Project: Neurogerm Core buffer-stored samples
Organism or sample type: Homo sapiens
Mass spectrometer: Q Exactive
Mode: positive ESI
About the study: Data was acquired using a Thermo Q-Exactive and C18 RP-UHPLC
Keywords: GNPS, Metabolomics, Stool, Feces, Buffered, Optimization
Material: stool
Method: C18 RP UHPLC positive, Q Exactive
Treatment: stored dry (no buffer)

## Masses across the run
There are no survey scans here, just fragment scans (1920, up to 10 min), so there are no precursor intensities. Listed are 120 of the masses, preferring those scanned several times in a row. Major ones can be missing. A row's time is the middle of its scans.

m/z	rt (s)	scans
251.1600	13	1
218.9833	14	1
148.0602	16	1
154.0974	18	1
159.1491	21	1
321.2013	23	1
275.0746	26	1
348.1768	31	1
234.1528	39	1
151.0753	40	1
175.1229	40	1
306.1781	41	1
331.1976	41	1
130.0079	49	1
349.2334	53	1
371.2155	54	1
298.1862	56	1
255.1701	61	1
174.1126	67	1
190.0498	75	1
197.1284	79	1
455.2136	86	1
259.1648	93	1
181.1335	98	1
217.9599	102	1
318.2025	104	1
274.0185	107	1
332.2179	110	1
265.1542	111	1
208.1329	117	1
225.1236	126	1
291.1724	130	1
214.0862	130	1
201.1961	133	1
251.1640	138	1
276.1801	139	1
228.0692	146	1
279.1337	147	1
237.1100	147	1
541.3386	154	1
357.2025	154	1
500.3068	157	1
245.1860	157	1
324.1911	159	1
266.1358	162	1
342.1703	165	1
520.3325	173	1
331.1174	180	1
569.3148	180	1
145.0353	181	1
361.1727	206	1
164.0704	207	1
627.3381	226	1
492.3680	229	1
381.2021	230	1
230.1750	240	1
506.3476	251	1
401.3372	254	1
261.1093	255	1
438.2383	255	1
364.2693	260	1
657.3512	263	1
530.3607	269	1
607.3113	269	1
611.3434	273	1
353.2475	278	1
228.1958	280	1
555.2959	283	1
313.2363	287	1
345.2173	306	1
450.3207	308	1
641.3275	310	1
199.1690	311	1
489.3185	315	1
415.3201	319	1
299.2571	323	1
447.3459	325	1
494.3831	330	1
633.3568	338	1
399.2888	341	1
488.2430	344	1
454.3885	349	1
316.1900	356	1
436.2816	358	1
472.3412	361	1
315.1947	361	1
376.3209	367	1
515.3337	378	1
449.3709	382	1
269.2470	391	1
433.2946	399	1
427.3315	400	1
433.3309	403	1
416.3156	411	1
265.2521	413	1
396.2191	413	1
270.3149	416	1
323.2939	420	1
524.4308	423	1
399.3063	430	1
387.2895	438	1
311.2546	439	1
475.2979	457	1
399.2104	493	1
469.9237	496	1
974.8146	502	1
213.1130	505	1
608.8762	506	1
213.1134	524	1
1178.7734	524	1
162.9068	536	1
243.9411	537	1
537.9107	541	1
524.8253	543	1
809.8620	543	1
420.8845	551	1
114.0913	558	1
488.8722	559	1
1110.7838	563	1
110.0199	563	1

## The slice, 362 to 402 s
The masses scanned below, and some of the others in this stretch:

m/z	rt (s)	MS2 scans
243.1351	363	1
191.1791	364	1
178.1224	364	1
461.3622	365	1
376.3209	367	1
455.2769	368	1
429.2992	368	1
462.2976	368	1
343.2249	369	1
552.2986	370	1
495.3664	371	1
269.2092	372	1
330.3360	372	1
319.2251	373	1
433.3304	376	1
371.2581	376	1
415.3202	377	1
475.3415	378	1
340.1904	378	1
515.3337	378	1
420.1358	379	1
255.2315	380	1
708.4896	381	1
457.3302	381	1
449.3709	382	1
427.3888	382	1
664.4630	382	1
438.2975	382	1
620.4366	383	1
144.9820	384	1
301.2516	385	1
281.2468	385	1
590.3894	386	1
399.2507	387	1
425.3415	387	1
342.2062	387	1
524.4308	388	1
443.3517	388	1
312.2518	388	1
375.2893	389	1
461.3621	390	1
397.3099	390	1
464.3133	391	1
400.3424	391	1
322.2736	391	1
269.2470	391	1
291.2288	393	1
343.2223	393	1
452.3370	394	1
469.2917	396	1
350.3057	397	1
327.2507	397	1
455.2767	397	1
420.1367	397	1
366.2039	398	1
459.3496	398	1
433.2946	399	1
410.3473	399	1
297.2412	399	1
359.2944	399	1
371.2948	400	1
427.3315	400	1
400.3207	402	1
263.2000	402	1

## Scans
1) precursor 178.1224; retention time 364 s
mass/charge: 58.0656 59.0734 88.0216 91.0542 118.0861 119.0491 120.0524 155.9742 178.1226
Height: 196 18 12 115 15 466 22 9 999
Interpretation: The ion is C11H16NO+. (p = 1.00).
Ranked candidates for C11H16NO [M]+: (3-formylphenyl)methyl-trimethylazanium, C[N+](C)(C)Cc1cccc(C=O)c1, p=0.34; (2-formylphenyl)methyl-trimethylazanium, C[N+](C)(C)Cc1ccccc1C=O, p=0.27; trimethyl(phenacyl)azanium, C[N+](C)(C)CC(=O)c1ccccc1, p=0.16; (4-formylphenyl)methyl-trimethylazanium, C[N+](C)(C)Cc1ccc(C=O)cc1, p=0.04; something else, p=0.19
Assigned peaks: m/z 178.1226 precursor; m/z 119.0491 C8H7O+ (C3H9N lost); m/z 91.0542 C7H7+ (C4H9NO lost); m/z 58.0656 C3H8N+

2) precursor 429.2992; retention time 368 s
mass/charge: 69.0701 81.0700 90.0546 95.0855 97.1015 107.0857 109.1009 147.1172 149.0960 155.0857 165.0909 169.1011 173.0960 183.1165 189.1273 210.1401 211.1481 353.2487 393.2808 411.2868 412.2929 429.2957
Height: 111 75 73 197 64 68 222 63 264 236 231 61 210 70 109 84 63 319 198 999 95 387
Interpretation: The ion is C27H41O4+. (p = 0.99).
Assigned peaks: m/z 429.2957 precursor; m/z 353.2487 C24H33O2+ (C3H8O2 lost); m/z 211.1481 C16H19+; m/z 189.1273 C13H17O+; m/z 183.1165 C14H15+; m/z 173.0960 C12H13O+; m/z 169.1011 C13H13+; m/z 165.0909 C10H13O2+; m/z 155.0857 C12H11+; m/z 149.0960 C10H13O+; m/z 147.1172 C11H15+; m/z 109.1009 C8H13+; m/z 107.0857 C8H11+; m/z 97.1015 C7H13+; m/z 95.0855 C7H11+; m/z 81.0700 C6H9+; m/z 69.0701 C5H9+

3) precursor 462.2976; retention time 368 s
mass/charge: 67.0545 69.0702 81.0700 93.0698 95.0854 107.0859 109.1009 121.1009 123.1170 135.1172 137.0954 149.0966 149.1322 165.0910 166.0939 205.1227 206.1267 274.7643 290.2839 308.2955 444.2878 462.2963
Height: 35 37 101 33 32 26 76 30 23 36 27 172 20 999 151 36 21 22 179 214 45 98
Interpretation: Formula candidates: C23H45NO6P+, score 0.87; C25H40N3O5+, score 0.09. Top candidate: [M+H]+ of C23H44NO6P. If C23H45NO6P+: assigned product ions: 444.2878 C23H43NO5P+, 308.2955 C20H38NO+, 290.2839 C20H36N+, 165.0910 C10H13O2+, 149.0966 C10H13O+, 109.1009 C8H13+, 81.0700 C6H9+.

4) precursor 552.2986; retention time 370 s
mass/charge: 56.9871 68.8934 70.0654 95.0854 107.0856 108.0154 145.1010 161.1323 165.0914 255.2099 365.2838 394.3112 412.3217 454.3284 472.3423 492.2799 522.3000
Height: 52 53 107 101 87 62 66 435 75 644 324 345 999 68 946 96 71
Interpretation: Ion C29H46NO7S+, likely [M+H]+ of C29H45NO7S; structure open. (p = 0.72).
Assigned peaks: m/z 492.2799 C27H42NO5S+ (C2H4O2 lost); m/z 472.3423 C29H46NO4+ (SO3 lost); m/z 412.3217 C27H42NO2+; m/z 394.3112 C27H40NO+; m/z 365.2838 C26H37O+; m/z 255.2099 C19H27+; m/z 165.0914 C10H13O2+; m/z 161.1323 C12H17+; m/z 145.1010 C11H13+; m/z 107.0856 C8H11+; m/z 95.0854 C7H11+; m/z 70.0654 C4H8N+

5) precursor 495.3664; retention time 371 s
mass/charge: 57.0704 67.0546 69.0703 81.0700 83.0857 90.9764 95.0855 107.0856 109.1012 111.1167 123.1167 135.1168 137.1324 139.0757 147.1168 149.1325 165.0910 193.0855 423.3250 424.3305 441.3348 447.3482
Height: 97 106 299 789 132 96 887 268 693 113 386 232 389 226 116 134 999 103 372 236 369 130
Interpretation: Ion C29H51O6+, likely [M+H]+ of C29H50O6; structure open. (p = 0.90). Likely class: Prenol lipids.
Assigned peaks: m/z 447.3482 C28H47O4+ (CH4O2 lost); m/z 441.3348 C29H45O3+ (3 H2O lost); m/z 423.3250 C29H43O2+; m/z 193.0855 C11H13O3+; m/z 165.0910 C10H13O2+; m/z 149.1325 C11H17+; m/z 147.1168 C11H15+; m/z 139.0757 C8H11O2+; m/z 137.1324 C10H17+; m/z 135.1168 C10H15+; m/z 123.1167 C9H15+; m/z 111.1167 C8H15+; m/z 109.1012 C8H13+; m/z 107.0856 C8H11+; m/z 95.0855 C7H11+; m/z 83.0857 C6H11+; m/z 81.0700 C6H9+; m/z 69.0703 C5H9+; m/z 67.0546 C5H7+; m/z 57.0704 C4H9+

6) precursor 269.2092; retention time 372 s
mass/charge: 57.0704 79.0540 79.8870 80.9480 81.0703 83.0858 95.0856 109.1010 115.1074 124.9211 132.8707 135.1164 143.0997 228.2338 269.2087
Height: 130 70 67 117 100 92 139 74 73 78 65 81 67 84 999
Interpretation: Tentative composition C14H30NaO3+. This ion alone may not settle the call. (p = 0.63).
Assigned peaks: m/z 269.2087 precursor; m/z 135.1164 C10H15+; m/z 109.1010 C8H13+; m/z 95.0856 C7H11+; m/z 83.0858 C6H11+; m/z 81.0703 C6H9+; m/z 79.0540 C6H7+; m/z 57.0704 C4H9+

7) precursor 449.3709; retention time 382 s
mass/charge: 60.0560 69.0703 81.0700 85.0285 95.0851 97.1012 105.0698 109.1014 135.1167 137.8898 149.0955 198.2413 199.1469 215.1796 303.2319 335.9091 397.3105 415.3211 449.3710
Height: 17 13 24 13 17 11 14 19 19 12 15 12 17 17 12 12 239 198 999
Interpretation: The ion is C25H50N2NaO3+. This ion alone may not settle the call.

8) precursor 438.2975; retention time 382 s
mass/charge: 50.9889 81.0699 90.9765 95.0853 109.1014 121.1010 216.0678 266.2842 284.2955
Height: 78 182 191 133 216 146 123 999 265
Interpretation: Low-mass fragments fit 121.1010 C9H13+, 109.1014 C8H13+, 95.0853 C7H11+, 81.0699 C6H9+. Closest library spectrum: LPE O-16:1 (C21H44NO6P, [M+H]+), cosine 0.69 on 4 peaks; too weak to name it. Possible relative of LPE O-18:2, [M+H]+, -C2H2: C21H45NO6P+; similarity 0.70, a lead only.

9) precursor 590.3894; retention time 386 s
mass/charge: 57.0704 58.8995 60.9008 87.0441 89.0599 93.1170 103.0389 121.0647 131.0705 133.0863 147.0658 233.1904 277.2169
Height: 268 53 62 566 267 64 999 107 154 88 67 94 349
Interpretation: Ion C30H56NO10+, likely [M+NH4]+ of C30H52O10; structure open. This scan alone may not settle the call. (p = 0.92).
Ranked candidates for C30H52O10 [M+NH4]+: CC(C)(C)CC(C)(C)c1ccc(OCCOCCOCCOCCOCCOCCOCCOCC(=O)O)cc1 (in silico), p=0.16; CCCCCCCCc1ccc(OCCOCCOCCOCCOCCOCCOCCOCC(=O)O)cc1, p=0.06; something else, p=0.78
Assigned peaks: m/z 277.2169 C18H29O2+; m/z 233.1904 C16H25O+; m/z 147.0658 C6H11O4+; m/z 133.0863 C6H13O3+; m/z 131.0705 C6H11O3+; m/z 121.0647 C8H9O+; m/z 103.0389 C4H7O3+; m/z 89.0599 C4H9O2+; m/z 87.0441 C4H7O2+; m/z 57.0704 C4H9+

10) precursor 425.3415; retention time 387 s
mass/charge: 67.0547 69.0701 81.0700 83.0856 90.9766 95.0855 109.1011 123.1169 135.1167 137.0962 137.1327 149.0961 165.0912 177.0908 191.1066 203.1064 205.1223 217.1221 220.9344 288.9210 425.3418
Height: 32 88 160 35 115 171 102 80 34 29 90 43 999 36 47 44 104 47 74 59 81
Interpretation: The ion is C29H45O2+. (p = 1.00). Likely class: Prenol lipids.
Assigned peaks: m/z 425.3418 precursor; m/z 217.1221 C14H17O2+; m/z 205.1223 C13H17O2+; m/z 203.1064 C13H15O2+; m/z 191.1066 C12H15O2+; m/z 165.0912 C10H13O2+; m/z 149.0961 C10H13O+; m/z 137.1327 C10H17+; m/z 123.1169 C9H15+; m/z 109.1011 C8H13+; m/z 95.0855 C7H11+; m/z 81.0700 C6H9+; m/z 69.0701 C5H9+

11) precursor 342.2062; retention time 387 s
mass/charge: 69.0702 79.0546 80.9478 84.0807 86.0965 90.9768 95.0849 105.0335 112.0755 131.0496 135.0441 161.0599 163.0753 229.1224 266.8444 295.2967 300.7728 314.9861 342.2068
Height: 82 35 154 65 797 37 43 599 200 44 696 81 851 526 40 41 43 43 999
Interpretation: The ion is C21H28NO3+. (p = 1.00).
Assigned peaks: m/z 342.2068 precursor; m/z 229.1224 C15H17O2+; m/z 163.0753 C10H11O2+; m/z 161.0599 C10H9O2+; m/z 135.0441 C8H7O2+; m/z 131.0496 C9H7O+; m/z 112.0755 C6H10NO+; m/z 105.0335 C7H5O+; m/z 95.0849 C7H11+; m/z 86.0965 C5H12N+; m/z 84.0807 C5H10N+; m/z 79.0546 C6H7+; m/z 69.0702 C5H9+

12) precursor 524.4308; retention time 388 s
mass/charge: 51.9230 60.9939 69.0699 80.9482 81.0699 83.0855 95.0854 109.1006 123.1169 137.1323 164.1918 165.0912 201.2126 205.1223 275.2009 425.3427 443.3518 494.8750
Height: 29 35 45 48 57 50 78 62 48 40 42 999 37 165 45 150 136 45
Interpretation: Formula candidates: C31H58NO5+, score 0.88. If C31H58NO5+: assigned product ions: 443.3518 C29H47O3+, 425.3427 C29H45O2+, 275.2009 C18H27O2+, 205.1223 C13H17O2+, 165.0912 C10H13O2+, 137.1323 C10H17+, 123.1169 C9H15+, 109.1006 C8H13+, 95.0854 C7H11+, 83.0855 C6H11+, 81.0699 C6H9+, 69.0699 C5H9+.

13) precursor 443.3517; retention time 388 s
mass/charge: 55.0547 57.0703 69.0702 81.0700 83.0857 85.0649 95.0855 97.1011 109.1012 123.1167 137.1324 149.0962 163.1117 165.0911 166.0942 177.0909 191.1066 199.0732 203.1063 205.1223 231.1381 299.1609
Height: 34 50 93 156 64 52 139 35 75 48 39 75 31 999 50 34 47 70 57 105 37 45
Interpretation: The ion is C29H47O3+. (p = 1.00).
Assigned peaks: m/z 205.1223 C13H17O2+; m/z 203.1063 C13H15O2+; m/z 191.1066 C12H15O2+; m/z 165.0911 C10H13O2+; m/z 149.0962 C10H13O+; m/z 123.1167 C9H15+; m/z 109.1012 C8H13+; m/z 95.0855 C7H11+; m/z 85.0649 C5H9O+; m/z 83.0857 C6H11+; m/z 81.0700 C6H9+; m/z 69.0702 C5H9+; m/z 57.0703 C4H9+

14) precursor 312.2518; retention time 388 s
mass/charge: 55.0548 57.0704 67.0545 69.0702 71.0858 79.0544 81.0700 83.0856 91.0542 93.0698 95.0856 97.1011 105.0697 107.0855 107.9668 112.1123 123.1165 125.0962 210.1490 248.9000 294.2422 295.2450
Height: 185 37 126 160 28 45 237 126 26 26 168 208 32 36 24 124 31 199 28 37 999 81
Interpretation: The ion is C18H34NO3+. (p = 0.99).
Assigned peaks: m/z 294.2422 C18H32NO2+ (H2O lost); m/z 125.0962 C8H13O+; m/z 112.1123 C7H14N+; m/z 97.1011 C7H13+; m/z 95.0856 C7H11+; m/z 83.0856 C6H11+; m/z 81.0700 C6H9+; m/z 79.0544 C6H7+; m/z 69.0702 C5H9+; m/z 67.0545 C5H7+; m/z 55.0548 C4H7+

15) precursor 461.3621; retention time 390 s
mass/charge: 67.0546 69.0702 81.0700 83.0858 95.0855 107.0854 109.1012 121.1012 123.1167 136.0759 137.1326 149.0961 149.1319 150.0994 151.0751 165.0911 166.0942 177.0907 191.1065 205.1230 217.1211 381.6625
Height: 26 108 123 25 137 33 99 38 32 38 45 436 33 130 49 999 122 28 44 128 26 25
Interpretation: The ion is C29H49O4+. (p = 0.90). Likely class: Prenol lipids.
Assigned peaks: m/z 205.1230 C13H17O2+; m/z 191.1065 C12H15O2+; m/z 165.0911 C10H13O2+; m/z 151.0751 C9H11O2+; m/z 149.0961 C10H13O+; m/z 137.1326 C10H17+; m/z 109.1012 C8H13+; m/z 95.0855 C7H11+; m/z 81.0700 C6H9+; m/z 69.0702 C5H9+

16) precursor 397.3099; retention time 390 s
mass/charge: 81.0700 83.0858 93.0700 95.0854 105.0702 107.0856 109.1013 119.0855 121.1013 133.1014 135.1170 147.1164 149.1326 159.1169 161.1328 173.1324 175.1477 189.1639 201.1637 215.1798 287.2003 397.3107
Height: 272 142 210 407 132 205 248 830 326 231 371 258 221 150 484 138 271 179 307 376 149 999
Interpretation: The ion is C27H41O2+. (p = 1.00). Likely class: Steroids and steroid derivatives.
Assigned peaks: m/z 397.3107 precursor; m/z 287.2003 C19H27O2+; m/z 215.1798 C16H23+; m/z 201.1637 C15H21+; m/z 189.1639 C14H21+; m/z 175.1477 C13H19+; m/z 173.1324 C13H17+; m/z 161.1328 C12H17+; m/z 159.1169 C12H15+; m/z 149.1326 C11H17+; m/z 147.1164 C11H15+; m/z 135.1170 C10H15+; m/z 133.1014 C10H13+; m/z 121.1013 C9H13+; m/z 119.0855 C9H11+; m/z 109.1013 C8H13+; m/z 107.0856 C8H11+; m/z 105.0702 C8H9+; m/z 95.0854 C7H11+; m/z 93.0700 C7H9+; m/z 83.0858 C6H11+; m/z 81.0700 C6H9+

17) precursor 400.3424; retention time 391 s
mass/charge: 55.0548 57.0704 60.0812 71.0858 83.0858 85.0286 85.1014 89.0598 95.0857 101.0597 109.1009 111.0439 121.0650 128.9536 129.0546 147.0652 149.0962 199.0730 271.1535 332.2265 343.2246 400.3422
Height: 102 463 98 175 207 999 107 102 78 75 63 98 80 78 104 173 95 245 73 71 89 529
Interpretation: Lipid: CAR 16:0 (C23H45NO4, [M+H]+). The spectrum gives chain length, not branching or attachment site.
Assigned peaks: m/z 400.3422 precursor; m/z 149.0962 C10H13O+; m/z 147.0652 C6H11O4+; m/z 129.0546 C6H9O3+; m/z 121.0650 C8H9O+; m/z 111.0439 C6H7O2+; m/z 109.1009 C8H13+; m/z 101.0597 C5H9O2+; m/z 95.0857 C7H11+; m/z 85.1014 C6H13+; m/z 85.0286 C4H5O2+; m/z 83.0858 C6H11+; m/z 71.0858 C5H11+; m/z 60.0812 C3H10N+; m/z 57.0704 C4H9+; m/z 55.0548 C4H7+

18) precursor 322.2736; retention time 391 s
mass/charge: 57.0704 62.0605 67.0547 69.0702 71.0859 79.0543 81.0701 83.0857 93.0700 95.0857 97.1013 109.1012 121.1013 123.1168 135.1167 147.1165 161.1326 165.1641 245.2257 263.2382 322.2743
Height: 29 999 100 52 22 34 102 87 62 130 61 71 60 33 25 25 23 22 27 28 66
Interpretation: A weak lead: NAE 18:3, C20H35NO2, [M+H]+. (p = 0.96).
Assigned peaks: m/z 322.2743 precursor; m/z 121.1013 C9H13+; m/z 109.1012 C8H13+; m/z 97.1013 C7H13+; m/z 95.0857 C7H11+; m/z 93.0700 C7H9+; m/z 83.0857 C6H11+; m/z 81.0701 C6H9+; m/z 69.0702 C5H9+; m/z 67.0547 C5H7+; m/z 62.0605 C2H8NO+

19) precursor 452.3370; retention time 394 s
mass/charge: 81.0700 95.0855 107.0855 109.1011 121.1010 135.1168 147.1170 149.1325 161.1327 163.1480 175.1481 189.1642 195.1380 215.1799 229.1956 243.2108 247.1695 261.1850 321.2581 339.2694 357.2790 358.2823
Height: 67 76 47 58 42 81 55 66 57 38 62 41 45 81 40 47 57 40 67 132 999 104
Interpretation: The ion is C26H46NO5+. (p = 0.98). Likely class: Steroids and steroid derivatives.
Assigned peaks: m/z 357.2790 C24H37O2+; m/z 339.2694 C24H35O+; m/z 321.2581 C24H33+; m/z 247.1695 C16H23O2+; m/z 243.2108 C18H27+; m/z 229.1956 C17H25+; m/z 215.1799 C16H23+; m/z 195.1380 C12H19O2+; m/z 189.1642 C14H21+; m/z 175.1481 C13H19+; m/z 161.1327 C12H17+; m/z 149.1325 C11H17+; m/z 147.1170 C11H15+; m/z 135.1168 C10H15+; m/z 121.1010 C9H13+; m/z 109.1011 C8H13+; m/z 107.0855 C8H11+; m/z 95.0855 C7H11+; m/z 81.0700 C6H9+

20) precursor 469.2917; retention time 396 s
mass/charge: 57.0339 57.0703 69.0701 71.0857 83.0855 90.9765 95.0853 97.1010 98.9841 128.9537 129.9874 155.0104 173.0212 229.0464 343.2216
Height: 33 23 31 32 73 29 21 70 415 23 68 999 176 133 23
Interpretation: [M+H]+ of LPG O-16:1, C22H45O8P. (p = 0.92).
Assigned peaks: m/z 229.0464 C6H14O7P+; m/z 173.0212 C3H10O6P+; m/z 155.0104 C3H8O5P+; m/z 98.9841 H4O4P+; m/z 97.1010 C7H13+; m/z 83.0855 C6H11+

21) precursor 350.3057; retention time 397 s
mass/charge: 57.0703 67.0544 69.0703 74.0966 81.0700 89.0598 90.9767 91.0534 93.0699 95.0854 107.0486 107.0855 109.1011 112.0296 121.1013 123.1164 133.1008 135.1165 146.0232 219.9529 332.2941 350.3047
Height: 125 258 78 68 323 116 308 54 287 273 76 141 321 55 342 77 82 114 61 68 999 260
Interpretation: The ion is C22H40NO2+. (p = 1.00).
Assigned peaks: m/z 350.3047 precursor; m/z 332.2941 C22H38NO+ (H2O lost); m/z 135.1165 C10H15+; m/z 133.1008 C10H13+; m/z 123.1164 C9H15+; m/z 121.1013 C9H13+; m/z 109.1011 C8H13+; m/z 107.0855 C8H11+; m/z 107.0486 C7H7O+; m/z 95.0854 C7H11+; m/z 93.0699 C7H9+; m/z 91.0534 C7H7+; m/z 81.0700 C6H9+; m/z 74.0966 C4H12N+; m/z 69.0703 C5H9+; m/z 67.0544 C5H7+; m/z 57.0703 C4H9+

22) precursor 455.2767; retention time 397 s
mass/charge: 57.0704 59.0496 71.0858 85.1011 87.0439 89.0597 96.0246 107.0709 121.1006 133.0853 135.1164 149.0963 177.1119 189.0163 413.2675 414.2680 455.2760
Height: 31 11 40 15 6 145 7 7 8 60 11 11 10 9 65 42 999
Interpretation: The ion is C26H40NaO5+. This ion alone may not settle the call. (p = 0.91).
Assigned peaks: m/z 455.2760 precursor; m/z 413.2675 C24H38NaO4+ (C2H2O lost); m/z 189.0163 C8H6NaO4+; m/z 149.0963 C10H13O+; m/z 135.1164 C10H15+; m/z 121.1006 C9H13+; m/z 107.0709 C4H11O3+; m/z 87.0439 C4H7O2+; m/z 85.1011 C6H13+; m/z 71.0858 C5H11+; m/z 59.0496 C3H7O+; m/z 57.0704 C4H9+

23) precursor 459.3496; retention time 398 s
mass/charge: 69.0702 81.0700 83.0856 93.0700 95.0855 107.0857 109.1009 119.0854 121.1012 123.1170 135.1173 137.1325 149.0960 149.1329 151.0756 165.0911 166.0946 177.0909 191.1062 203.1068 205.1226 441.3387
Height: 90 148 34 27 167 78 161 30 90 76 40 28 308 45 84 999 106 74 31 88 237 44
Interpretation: Ion C29H47O4+, likely [M+H]+ of C29H46O4; structure open. (p = 0.71). Likely class: Prenol lipids.
Ranked candidates for C29H46O4 [M+H]+: CC(=CCCC(C)CCCC(C)CCCC1(C)CCc2c(C)c(O)c(C)c(C)c2O1)C(=O)O (in silico), p=0.14; Cc1c(C)c2c(c(C=O)c1O)CCC(C)(C(=O)CCC(C)CCCC(C)CCCC(C)C)O2, p=0.10; something else, p=0.76
Assigned peaks: m/z 205.1226 C13H17O2+; m/z 203.1068 C13H15O2+; m/z 177.0909 C11H13O2+; m/z 165.0911 C10H13O2+; m/z 151.0756 C9H11O2+; m/z 149.1329 C11H17+; m/z 149.0960 C10H13O+; m/z 135.1173 C10H15+; m/z 123.1170 C9H15+; m/z 121.1012 C9H13+; m/z 109.1009 C8H13+; m/z 107.0857 C8H11+; m/z 95.0855 C7H11+; m/z 81.0700 C6H9+; m/z 69.0702 C5H9+

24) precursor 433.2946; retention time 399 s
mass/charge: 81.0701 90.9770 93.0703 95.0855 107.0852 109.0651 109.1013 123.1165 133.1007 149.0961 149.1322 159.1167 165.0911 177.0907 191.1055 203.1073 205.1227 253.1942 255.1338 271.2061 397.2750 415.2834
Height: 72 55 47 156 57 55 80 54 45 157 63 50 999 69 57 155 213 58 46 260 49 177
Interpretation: The ion is C26H41O5+. (p = 0.94).
Assigned peaks: m/z 415.2834 C26H39O4+ (H2O lost); m/z 397.2750 C26H37O3+ (2 H2O lost); m/z 271.2061 C19H27O+; m/z 253.1942 C19H25+; m/z 205.1227 C13H17O2+; m/z 203.1073 C13H15O2+; m/z 177.0907 C11H13O2+; m/z 165.0911 C10H13O2+; m/z 159.1167 C12H15+; m/z 149.1322 C11H17+; m/z 149.0961 C10H13O+; m/z 133.1007 C10H13+; m/z 123.1165 C9H15+; m/z 109.1013 C8H13+; m/z 109.0651 C7H9O+; m/z 107.0852 C8H11+; m/z 95.0855 C7H11+; m/z 93.0703 C7H9+; m/z 81.0701 C6H9+

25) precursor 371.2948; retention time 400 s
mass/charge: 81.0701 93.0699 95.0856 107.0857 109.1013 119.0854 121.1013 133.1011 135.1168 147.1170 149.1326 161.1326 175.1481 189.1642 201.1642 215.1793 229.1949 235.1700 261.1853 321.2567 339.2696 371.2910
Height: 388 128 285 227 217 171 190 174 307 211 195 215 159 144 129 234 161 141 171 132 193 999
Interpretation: Precursor ion composition C25H39O2+; no structure assigned.
Assigned peaks: m/z 371.2910 precursor; m/z 339.2696 C24H35O+ (CH4O lost); m/z 321.2567 C24H33+; m/z 261.1853 C17H25O2+; m/z 235.1700 C15H23O2+; m/z 229.1949 C17H25+; m/z 215.1793 C16H23+; m/z 201.1642 C15H21+; m/z 189.1642 C14H21+; m/z 175.1481 C13H19+; m/z 161.1326 C12H17+; m/z 149.1326 C11H17+; m/z 147.1170 C11H15+; m/z 135.1168 C10H15+; m/z 133.1011 C10H13+; m/z 121.1013 C9H13+; m/z 119.0854 C9H11+; m/z 109.1013 C8H13+; m/z 107.0857 C8H11+; m/z 95.0856 C7H11+; m/z 93.0699 C7H9+; m/z 81.0701 C6H9+

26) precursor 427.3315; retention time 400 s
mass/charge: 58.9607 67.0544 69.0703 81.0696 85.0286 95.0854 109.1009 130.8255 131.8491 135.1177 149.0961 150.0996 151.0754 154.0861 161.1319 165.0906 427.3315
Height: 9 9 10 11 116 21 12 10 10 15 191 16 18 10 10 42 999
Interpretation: Tentative composition C27H43N2O2+. (p = 0.55).
Assigned peaks: m/z 427.3315 precursor; m/z 165.0906 C10H13O2+; m/z 161.1319 C12H17+; m/z 154.0861 C8H12NO2+; m/z 151.0754 C9H11O2+; m/z 149.0961 C10H13O+; m/z 135.1177 C10H15+; m/z 109.1009 C8H13+; m/z 95.0854 C7H11+; m/z 85.0286 C4H5O2+; m/z 81.0696 C6H9+; m/z 69.0703 C5H9+; m/z 67.0544 C5H7+

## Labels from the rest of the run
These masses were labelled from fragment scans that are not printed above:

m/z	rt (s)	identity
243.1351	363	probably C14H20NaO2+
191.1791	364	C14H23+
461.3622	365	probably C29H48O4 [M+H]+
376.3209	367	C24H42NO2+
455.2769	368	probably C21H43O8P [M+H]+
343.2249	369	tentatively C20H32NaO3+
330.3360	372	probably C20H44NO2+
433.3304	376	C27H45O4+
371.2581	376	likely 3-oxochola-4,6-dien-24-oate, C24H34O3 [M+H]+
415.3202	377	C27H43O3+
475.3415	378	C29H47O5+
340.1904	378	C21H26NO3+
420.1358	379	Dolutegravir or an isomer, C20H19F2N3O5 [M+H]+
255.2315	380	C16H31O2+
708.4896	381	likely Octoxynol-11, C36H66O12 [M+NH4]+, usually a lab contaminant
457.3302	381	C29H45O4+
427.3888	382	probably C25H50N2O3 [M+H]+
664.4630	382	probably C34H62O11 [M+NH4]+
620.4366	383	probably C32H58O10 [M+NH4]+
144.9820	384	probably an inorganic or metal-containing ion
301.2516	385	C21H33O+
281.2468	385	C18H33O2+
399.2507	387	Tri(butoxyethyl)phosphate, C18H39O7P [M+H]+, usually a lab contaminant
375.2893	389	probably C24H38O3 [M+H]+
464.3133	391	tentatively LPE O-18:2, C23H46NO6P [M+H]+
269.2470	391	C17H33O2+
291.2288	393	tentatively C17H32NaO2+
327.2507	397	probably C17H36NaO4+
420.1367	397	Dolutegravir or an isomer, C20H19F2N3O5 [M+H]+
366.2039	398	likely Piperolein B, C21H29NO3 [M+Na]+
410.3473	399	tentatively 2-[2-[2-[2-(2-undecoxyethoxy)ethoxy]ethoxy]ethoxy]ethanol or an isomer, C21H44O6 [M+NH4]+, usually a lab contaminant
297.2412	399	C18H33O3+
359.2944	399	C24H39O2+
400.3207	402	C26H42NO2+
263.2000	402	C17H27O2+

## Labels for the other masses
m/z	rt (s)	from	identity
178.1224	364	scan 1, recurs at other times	C11H16NO+ (perhaps background, or a peak's tail)
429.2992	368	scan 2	C27H41O4+
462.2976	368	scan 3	no label
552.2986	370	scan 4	probably C29H45NO7S [M+H]+
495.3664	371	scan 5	probably C29H50O6 [M+H]+
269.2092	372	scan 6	tentatively C14H30NaO3+
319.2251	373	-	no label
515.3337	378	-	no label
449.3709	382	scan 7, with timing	probably [M+Na]+ of the molecule that gives 427.3888 (C25H50N2O3)
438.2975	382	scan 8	no label
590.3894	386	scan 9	probably C30H52O10 [M+NH4]+
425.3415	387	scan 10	C29H45O2+
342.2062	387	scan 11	C21H28NO3+
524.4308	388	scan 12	no label
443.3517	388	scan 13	C29H47O3+
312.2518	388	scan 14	C18H34NO3+
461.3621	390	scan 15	C29H49O4+
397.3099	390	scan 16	C27H41O2+
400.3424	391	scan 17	CAR 16:0, C23H45NO4 [M+H]+
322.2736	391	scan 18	tentatively NAE 18:3, C20H35NO2 [M+H]+
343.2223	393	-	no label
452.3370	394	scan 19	C26H46NO5+
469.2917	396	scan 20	LPG O-16:1, C22H45O8P [M+H]+
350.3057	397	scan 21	C22H40NO2+
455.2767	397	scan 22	probably C26H40NaO5+
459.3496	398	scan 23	probably C29H46O4 [M+H]+
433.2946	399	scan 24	C26H41O5+
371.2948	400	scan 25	C25H39O2+
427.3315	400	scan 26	tentatively C27H43N2O2+

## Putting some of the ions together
- At 382 s, 2 masses probably come from one molecule, C25H50N2O3: 427.3888 [M+H]+ and 449.3709 [M+Na]+.